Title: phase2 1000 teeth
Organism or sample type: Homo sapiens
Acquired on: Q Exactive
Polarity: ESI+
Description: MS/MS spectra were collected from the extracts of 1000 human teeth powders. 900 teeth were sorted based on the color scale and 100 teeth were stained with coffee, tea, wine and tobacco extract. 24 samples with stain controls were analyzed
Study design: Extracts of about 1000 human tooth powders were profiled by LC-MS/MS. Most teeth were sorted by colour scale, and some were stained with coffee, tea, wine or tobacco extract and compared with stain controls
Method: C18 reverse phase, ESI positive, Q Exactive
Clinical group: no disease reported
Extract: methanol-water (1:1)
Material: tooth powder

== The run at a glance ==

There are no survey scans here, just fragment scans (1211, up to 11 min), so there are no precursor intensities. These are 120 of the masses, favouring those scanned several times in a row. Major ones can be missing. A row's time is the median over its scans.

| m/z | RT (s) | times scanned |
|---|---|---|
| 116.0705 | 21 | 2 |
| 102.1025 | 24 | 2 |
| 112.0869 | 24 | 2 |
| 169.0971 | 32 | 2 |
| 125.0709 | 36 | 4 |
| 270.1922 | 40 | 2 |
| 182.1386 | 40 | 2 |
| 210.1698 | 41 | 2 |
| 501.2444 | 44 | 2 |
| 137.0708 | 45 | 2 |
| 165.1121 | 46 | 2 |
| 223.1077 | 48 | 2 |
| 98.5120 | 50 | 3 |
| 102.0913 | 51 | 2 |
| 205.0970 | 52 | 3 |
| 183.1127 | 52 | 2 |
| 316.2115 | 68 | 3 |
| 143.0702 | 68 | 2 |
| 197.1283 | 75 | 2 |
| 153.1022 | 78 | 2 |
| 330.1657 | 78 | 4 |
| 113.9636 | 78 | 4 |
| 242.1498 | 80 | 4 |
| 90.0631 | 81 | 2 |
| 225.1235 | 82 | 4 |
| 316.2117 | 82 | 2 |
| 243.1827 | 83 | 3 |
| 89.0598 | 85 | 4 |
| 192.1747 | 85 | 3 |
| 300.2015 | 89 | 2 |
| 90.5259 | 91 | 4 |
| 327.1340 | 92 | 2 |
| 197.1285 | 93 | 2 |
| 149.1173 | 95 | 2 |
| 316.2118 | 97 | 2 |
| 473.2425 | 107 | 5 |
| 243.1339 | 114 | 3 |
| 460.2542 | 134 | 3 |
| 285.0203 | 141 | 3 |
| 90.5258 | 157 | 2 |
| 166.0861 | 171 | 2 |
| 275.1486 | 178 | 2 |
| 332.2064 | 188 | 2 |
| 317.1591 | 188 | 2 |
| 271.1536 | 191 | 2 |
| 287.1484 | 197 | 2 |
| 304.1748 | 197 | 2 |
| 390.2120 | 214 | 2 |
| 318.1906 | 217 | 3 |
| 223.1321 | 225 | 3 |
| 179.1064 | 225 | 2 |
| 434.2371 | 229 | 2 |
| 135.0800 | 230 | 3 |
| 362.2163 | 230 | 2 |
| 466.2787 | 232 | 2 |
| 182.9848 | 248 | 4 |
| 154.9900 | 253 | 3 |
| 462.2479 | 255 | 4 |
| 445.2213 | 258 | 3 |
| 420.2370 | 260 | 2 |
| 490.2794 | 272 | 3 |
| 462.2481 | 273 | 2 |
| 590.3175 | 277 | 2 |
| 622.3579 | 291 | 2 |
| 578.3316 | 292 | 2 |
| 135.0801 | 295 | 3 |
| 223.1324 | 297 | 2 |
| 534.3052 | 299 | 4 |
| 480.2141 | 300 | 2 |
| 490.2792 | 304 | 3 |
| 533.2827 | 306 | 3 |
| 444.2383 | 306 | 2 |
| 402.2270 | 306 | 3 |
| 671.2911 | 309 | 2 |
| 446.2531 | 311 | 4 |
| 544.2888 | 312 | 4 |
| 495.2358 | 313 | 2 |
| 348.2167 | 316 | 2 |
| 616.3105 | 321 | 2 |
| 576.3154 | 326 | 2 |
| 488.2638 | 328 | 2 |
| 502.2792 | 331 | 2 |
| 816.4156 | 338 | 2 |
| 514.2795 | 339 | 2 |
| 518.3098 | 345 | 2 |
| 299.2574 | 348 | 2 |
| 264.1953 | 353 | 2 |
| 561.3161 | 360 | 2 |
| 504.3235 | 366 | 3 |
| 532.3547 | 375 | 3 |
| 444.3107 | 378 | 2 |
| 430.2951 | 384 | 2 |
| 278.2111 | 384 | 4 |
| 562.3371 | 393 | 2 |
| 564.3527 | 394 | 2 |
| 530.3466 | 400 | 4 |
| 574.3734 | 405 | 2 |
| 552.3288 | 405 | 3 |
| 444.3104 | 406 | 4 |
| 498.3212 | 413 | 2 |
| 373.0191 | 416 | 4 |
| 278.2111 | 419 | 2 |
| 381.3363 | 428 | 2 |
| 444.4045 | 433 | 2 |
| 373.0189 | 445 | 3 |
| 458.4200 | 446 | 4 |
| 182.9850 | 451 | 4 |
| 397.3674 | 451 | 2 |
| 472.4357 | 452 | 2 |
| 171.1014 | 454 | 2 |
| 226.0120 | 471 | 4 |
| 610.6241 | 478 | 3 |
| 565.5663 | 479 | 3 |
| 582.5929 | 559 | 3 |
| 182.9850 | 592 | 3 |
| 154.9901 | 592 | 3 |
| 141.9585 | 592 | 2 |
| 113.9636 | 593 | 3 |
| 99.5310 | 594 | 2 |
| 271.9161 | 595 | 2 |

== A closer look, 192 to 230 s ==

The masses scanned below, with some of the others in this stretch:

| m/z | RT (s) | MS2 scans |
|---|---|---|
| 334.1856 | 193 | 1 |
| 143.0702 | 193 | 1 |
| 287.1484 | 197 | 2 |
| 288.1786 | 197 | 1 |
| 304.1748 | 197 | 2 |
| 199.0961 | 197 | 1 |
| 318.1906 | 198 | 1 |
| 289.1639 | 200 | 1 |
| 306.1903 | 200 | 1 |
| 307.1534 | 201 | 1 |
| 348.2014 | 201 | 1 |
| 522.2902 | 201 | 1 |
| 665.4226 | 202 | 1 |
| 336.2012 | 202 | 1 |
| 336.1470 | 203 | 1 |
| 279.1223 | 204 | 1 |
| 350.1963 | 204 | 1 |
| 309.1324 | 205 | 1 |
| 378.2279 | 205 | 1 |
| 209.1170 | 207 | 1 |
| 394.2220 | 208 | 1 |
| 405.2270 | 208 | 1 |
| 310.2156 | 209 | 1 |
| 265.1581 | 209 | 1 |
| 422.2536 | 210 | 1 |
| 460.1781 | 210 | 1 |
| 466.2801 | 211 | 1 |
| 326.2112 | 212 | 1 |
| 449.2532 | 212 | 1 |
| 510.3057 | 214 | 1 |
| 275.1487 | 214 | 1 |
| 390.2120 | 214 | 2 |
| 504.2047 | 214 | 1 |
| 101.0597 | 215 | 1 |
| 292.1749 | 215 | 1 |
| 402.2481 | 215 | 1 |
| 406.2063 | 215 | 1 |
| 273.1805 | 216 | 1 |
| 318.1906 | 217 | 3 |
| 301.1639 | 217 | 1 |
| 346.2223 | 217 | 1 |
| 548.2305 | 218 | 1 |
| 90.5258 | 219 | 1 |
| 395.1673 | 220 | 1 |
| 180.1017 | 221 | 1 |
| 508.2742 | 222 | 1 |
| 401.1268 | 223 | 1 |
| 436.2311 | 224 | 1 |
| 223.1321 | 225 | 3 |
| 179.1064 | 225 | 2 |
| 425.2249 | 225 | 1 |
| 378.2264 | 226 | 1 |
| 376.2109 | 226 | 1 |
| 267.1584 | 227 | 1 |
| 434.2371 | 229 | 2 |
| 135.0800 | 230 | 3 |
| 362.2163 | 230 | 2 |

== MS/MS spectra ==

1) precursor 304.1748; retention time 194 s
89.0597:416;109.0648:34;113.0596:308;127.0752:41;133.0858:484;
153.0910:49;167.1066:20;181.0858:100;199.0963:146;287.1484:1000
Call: Ion C14H26NO6+, likely [M+NH4]+ of C14H22O6; structure open.

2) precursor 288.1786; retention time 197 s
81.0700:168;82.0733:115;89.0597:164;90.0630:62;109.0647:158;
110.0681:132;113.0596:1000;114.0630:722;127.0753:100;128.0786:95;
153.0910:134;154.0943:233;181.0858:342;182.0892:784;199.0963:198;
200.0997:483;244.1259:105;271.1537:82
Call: Best ion formula, uncertain: C14H26NO5+. A better scan would help confirm this.

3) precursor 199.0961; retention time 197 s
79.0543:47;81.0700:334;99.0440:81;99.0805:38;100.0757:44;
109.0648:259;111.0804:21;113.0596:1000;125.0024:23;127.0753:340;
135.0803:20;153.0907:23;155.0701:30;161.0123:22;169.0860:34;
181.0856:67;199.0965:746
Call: Composition C10H15O4+; not identified further.

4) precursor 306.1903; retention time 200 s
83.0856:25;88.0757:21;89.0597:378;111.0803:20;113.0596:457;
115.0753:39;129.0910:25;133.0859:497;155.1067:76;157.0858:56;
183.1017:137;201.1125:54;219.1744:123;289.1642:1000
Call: Best ion formula, uncertain: C14H28NO6+.

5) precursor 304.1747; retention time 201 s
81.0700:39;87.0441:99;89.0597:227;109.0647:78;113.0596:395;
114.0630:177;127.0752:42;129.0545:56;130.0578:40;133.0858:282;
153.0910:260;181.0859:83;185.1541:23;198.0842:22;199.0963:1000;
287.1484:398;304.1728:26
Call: Best ion formula, uncertain: C14H26NO6+.

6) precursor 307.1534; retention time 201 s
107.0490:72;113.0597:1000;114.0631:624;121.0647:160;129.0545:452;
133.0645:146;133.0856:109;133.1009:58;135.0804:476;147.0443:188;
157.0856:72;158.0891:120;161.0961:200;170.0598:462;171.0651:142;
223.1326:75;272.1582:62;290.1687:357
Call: Mass differences fit C6H10O4 to 161.0961. By mass alone: 135.0804 C9H11O+, 133.1009 C10H13+, 113.0597 C6H9O2+. No confident formula. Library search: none.

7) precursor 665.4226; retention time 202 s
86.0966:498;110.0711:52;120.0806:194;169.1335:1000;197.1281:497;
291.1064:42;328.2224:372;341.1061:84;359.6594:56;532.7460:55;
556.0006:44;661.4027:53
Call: Ion C33H57N6O8+, likely [M+H]+ of C33H56N6O8; structure open. Class: Polypeptides.

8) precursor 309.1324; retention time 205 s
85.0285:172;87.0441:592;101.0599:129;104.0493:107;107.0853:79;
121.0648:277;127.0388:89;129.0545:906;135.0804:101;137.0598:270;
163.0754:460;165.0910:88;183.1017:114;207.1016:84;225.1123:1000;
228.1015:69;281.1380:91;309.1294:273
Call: Mass differences fit C6H10O4 to 163.0754. By mass alone: 135.0804 C9H11O+, 101.0599 C5H9O2+, 87.0441 C4H7O2+, 85.0285 C4H5O2+. Ranked ion formulas (unconfirmed): C16H21O6+ 0.74. The first would be C16H20O6 as [M+H]+. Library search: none.

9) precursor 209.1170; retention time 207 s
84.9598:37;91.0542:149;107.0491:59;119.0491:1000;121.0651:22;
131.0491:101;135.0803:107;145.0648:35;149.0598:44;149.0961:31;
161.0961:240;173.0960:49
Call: Composition C12H17O3+; not identified further.

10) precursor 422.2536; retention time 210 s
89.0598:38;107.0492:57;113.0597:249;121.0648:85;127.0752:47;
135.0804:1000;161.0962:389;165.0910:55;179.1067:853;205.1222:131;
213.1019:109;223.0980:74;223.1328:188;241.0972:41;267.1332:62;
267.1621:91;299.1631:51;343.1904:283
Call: Ion C23H36NO6+, likely [M+NH4]+ of C23H32O6; structure open. Class: Benzene and substituted derivatives.
Possible structures for C23H32O6 [M+NH4]+ (probability):
CC(C)(c1ccc(OCCO)cc1)c1ccc(OCCOCCOCCO)cc1 (in silico) 0.08
CC(C)(c1ccc(OCCOCCO)cc1)c1ccc(OCCOCCO)cc1 0.04
CC(O)OCCOc1ccc(C(C)(C)c2ccc(OCCOC(C)O)cc2)cc1 0.03
none of these 0.85

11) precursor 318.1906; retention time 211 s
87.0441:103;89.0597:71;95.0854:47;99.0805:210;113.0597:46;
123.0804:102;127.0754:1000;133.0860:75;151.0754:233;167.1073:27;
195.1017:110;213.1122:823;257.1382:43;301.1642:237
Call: Ion C15H28NO6+, likely [M+NH4]+ of C15H24O6; structure open.

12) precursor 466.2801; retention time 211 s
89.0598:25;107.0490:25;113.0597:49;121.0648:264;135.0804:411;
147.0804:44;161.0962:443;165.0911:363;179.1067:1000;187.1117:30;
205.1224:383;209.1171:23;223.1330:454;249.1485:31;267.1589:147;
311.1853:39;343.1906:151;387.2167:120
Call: Tentatively CC(C)(c1ccc(OCCOCCO)cc1)c1ccc(OCCOCCO)c(CCO)c1 or a related isomer (C25H36O7, [M+NH4]+).

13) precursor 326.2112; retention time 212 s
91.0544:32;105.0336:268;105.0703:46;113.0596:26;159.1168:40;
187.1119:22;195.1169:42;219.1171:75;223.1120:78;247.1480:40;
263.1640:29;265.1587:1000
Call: Composition C21H28NO2+; not identified further. Class: Benzene and substituted derivatives.

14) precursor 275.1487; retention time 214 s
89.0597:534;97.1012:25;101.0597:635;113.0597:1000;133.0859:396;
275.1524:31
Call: Composition C13H23O6+; not identified further.

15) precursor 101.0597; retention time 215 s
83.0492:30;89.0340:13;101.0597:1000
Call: Mass differences fit H2O to 83.0492. Best ion formula, uncertain: C5H9O2+. May be an in-source fragment.

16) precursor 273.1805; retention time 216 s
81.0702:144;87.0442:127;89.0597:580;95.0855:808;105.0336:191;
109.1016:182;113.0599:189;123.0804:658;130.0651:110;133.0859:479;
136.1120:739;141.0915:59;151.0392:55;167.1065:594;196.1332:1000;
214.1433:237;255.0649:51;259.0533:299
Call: Ion C13H25N2O4+, likely [M+H]+ of C13H24N2O4; structure open.

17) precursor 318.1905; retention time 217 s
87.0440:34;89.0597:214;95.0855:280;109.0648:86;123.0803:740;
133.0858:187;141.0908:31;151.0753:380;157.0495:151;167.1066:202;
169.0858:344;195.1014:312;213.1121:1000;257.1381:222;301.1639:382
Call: Ion C15H28NO6+, likely [M+NH4]+ of C15H24O6; structure open.

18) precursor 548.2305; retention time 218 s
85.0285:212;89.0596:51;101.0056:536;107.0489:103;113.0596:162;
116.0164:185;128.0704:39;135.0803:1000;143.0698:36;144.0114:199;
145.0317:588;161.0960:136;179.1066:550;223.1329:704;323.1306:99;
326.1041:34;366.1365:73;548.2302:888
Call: By mass alone: 89.0596 C4H9O2+, 85.0285 C4H5O2+. Ranked ion formulas (unconfirmed): C28H38NO8S+ 0.60. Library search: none.

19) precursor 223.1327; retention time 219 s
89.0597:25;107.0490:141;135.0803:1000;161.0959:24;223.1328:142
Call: Composition C13H19O3+; not identified further.

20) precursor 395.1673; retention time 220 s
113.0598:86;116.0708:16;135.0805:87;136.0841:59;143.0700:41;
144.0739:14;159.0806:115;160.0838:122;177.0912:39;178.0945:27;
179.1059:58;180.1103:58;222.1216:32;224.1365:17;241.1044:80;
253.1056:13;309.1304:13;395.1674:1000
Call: Ion C18H28NaO8+, likely [M+Na]+ of C18H28O8; structure open. This ion alone may not settle the call.

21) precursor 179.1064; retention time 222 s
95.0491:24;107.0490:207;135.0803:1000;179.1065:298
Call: Composition C11H15O2+; not identified further.

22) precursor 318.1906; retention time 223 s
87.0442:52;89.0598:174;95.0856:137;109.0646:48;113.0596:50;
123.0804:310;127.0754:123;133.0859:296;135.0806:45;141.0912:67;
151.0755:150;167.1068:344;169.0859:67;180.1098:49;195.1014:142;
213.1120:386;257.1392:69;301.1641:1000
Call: Ion C15H28NO6+, likely [M+NH4]+ of C15H24O6; structure open.

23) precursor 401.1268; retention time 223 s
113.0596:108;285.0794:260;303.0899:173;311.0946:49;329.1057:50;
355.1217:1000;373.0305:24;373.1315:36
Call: Mass differences fit CH2O2 to 355.1217. Ranked ion formulas (unconfirmed): C18H25O8S+ 0.80; C19H21N4O4S+ 0.10. The first would be C18H24O8S as [M+H]+. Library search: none.

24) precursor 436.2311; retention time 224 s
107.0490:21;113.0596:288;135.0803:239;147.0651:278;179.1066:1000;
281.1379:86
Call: Ranked ion formulas (unconfirmed): C23H34NO7+ 0.45. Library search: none.

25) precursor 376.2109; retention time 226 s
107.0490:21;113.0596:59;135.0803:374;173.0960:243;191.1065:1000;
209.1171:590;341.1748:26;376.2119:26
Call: [M+NH4]+, C21H26O5, CC(C)(c1ccc(OCC(O)CO)cc1)c1ccc(OCC2CO2)cc1, Bisphenol A (2,3-dihydroxypropyl) glycidyl ether [level 2]

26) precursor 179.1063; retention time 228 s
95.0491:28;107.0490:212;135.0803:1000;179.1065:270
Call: Composition C11H15O2+; not identified further.
Possible structures for C11H14O2 [M+H]+ (probability):
3-(4-hydroxyphenyl)-3-methylbutanal, CC(C)(CC=O)c1ccc(O)cc1 0.21
2,4,4-trimethyl-1,3-benzodioxine, CC1Oc2ccccc2C(C)(C)O1 0.03
none of these 0.76

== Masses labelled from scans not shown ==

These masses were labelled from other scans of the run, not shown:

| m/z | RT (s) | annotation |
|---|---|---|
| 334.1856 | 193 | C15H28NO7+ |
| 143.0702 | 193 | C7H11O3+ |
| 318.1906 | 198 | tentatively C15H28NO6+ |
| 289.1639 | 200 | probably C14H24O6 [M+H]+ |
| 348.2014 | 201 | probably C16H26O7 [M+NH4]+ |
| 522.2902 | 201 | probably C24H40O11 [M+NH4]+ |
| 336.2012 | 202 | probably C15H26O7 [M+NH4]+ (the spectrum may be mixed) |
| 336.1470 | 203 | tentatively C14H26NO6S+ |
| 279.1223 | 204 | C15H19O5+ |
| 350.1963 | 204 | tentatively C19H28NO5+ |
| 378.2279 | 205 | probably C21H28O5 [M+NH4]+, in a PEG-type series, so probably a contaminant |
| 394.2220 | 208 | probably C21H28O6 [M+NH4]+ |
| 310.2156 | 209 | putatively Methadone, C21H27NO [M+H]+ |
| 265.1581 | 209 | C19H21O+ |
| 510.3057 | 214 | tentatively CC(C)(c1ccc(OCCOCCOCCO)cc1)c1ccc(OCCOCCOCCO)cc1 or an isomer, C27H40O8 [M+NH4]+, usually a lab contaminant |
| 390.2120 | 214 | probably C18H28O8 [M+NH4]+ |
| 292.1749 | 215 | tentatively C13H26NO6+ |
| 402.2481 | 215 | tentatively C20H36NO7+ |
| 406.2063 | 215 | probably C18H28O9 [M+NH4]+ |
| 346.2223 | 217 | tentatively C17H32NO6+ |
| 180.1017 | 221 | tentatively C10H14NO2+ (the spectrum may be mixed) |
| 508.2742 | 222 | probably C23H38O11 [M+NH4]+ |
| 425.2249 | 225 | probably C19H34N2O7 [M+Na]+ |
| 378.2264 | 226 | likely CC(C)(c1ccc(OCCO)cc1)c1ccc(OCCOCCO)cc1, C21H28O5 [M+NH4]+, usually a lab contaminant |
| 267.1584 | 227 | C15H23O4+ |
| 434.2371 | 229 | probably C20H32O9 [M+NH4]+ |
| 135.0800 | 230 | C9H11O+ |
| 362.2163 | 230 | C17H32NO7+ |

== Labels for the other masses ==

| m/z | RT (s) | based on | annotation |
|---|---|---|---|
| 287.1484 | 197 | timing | probably [M+H]+ of the molecule that gives 304.1748 (C14H22O6) |
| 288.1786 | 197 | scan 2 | tentatively C14H26NO5+ |
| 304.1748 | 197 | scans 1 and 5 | probably C14H22O6 [M+NH4]+ |
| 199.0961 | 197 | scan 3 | C10H15O4+ |
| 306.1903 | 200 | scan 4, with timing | probably [M+NH4]+ of the molecule that gives 289.1639 (C14H24O6) |
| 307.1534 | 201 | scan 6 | not assigned |
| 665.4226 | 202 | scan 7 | probably C33H56N6O8 [M+H]+ |
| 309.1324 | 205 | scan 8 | not assigned |
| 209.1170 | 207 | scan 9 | C12H17O3+ |
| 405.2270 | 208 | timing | probably [M+H]+ of the molecule that gives 422.2536 (C23H32O6), in a PEG-type series, so probably a contaminant |
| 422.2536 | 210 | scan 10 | probably C23H32O6 [M+NH4]+, in a PEG-type series, so probably a contaminant |
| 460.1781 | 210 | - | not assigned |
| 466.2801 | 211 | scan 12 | tentatively CC(C)(c1ccc(OCCOCCO)cc1)c1ccc(OCCOCCO)c(CCO)c1 or an isomer, C25H36O7 [M+NH4]+, though it lies in a PEG-type series |
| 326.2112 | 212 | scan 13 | C21H28NO2+ |
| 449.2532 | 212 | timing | probably [M+H]+ of the molecule that gives 466.2801 (C25H36O7), though it lies in a PEG-type series |
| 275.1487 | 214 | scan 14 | C13H23O6+ |
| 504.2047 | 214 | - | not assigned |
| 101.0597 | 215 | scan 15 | tentatively C5H9O2+ |
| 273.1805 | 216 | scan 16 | probably C13H24N2O4 [M+H]+ |
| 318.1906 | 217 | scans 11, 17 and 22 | probably C15H24O6 [M+NH4]+ |
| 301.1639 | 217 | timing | probably [M+H]+ of the molecule that gives 318.1906 (C15H24O6) |
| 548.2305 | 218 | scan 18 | not assigned |
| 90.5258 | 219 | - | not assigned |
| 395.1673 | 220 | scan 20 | probably C18H28O8 [M+Na]+ |
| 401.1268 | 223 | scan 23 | not assigned |
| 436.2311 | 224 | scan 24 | not assigned |
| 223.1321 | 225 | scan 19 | C13H19O3+ |
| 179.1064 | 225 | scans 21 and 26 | C11H15O2+ |
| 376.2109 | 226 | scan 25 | putatively Bisphenol A (2,3-dihydroxypropyl) glycidyl ether, C21H26O5 [M+NH4]+, usually a lab contaminant |

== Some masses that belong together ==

- At 197 s, 2 masses probably come from one molecule, C14H22O6: 304.1748 [M+NH4]+ and 287.1484 [M+H]+.
- At 200 s, 2 masses probably come from one molecule, C14H24O6: 289.1639 [M+H]+ and 306.1903 [M+NH4]+.
- At 210 s, 2 masses probably come from one molecule, C23H32O6, in a PEG-type series, so probably a contaminant: 422.2536 [M+NH4]+ and 405.2270 [M+H]+.
- At 211 s, 2 masses probably come from one molecule, tentatively CC(C)(c1ccc(OCCOCCO)cc1)c1ccc(OCCOCCO)c(CCO)c1 or an isomer (C25H36O7), though it lies in a PEG-type series: 466.2801 [M+NH4]+ and 449.2532 [M+H]+.
- At 217 s, 2 masses probably come from one molecule, C15H24O6: 318.1906 [M+NH4]+ and 301.1639 [M+H]+.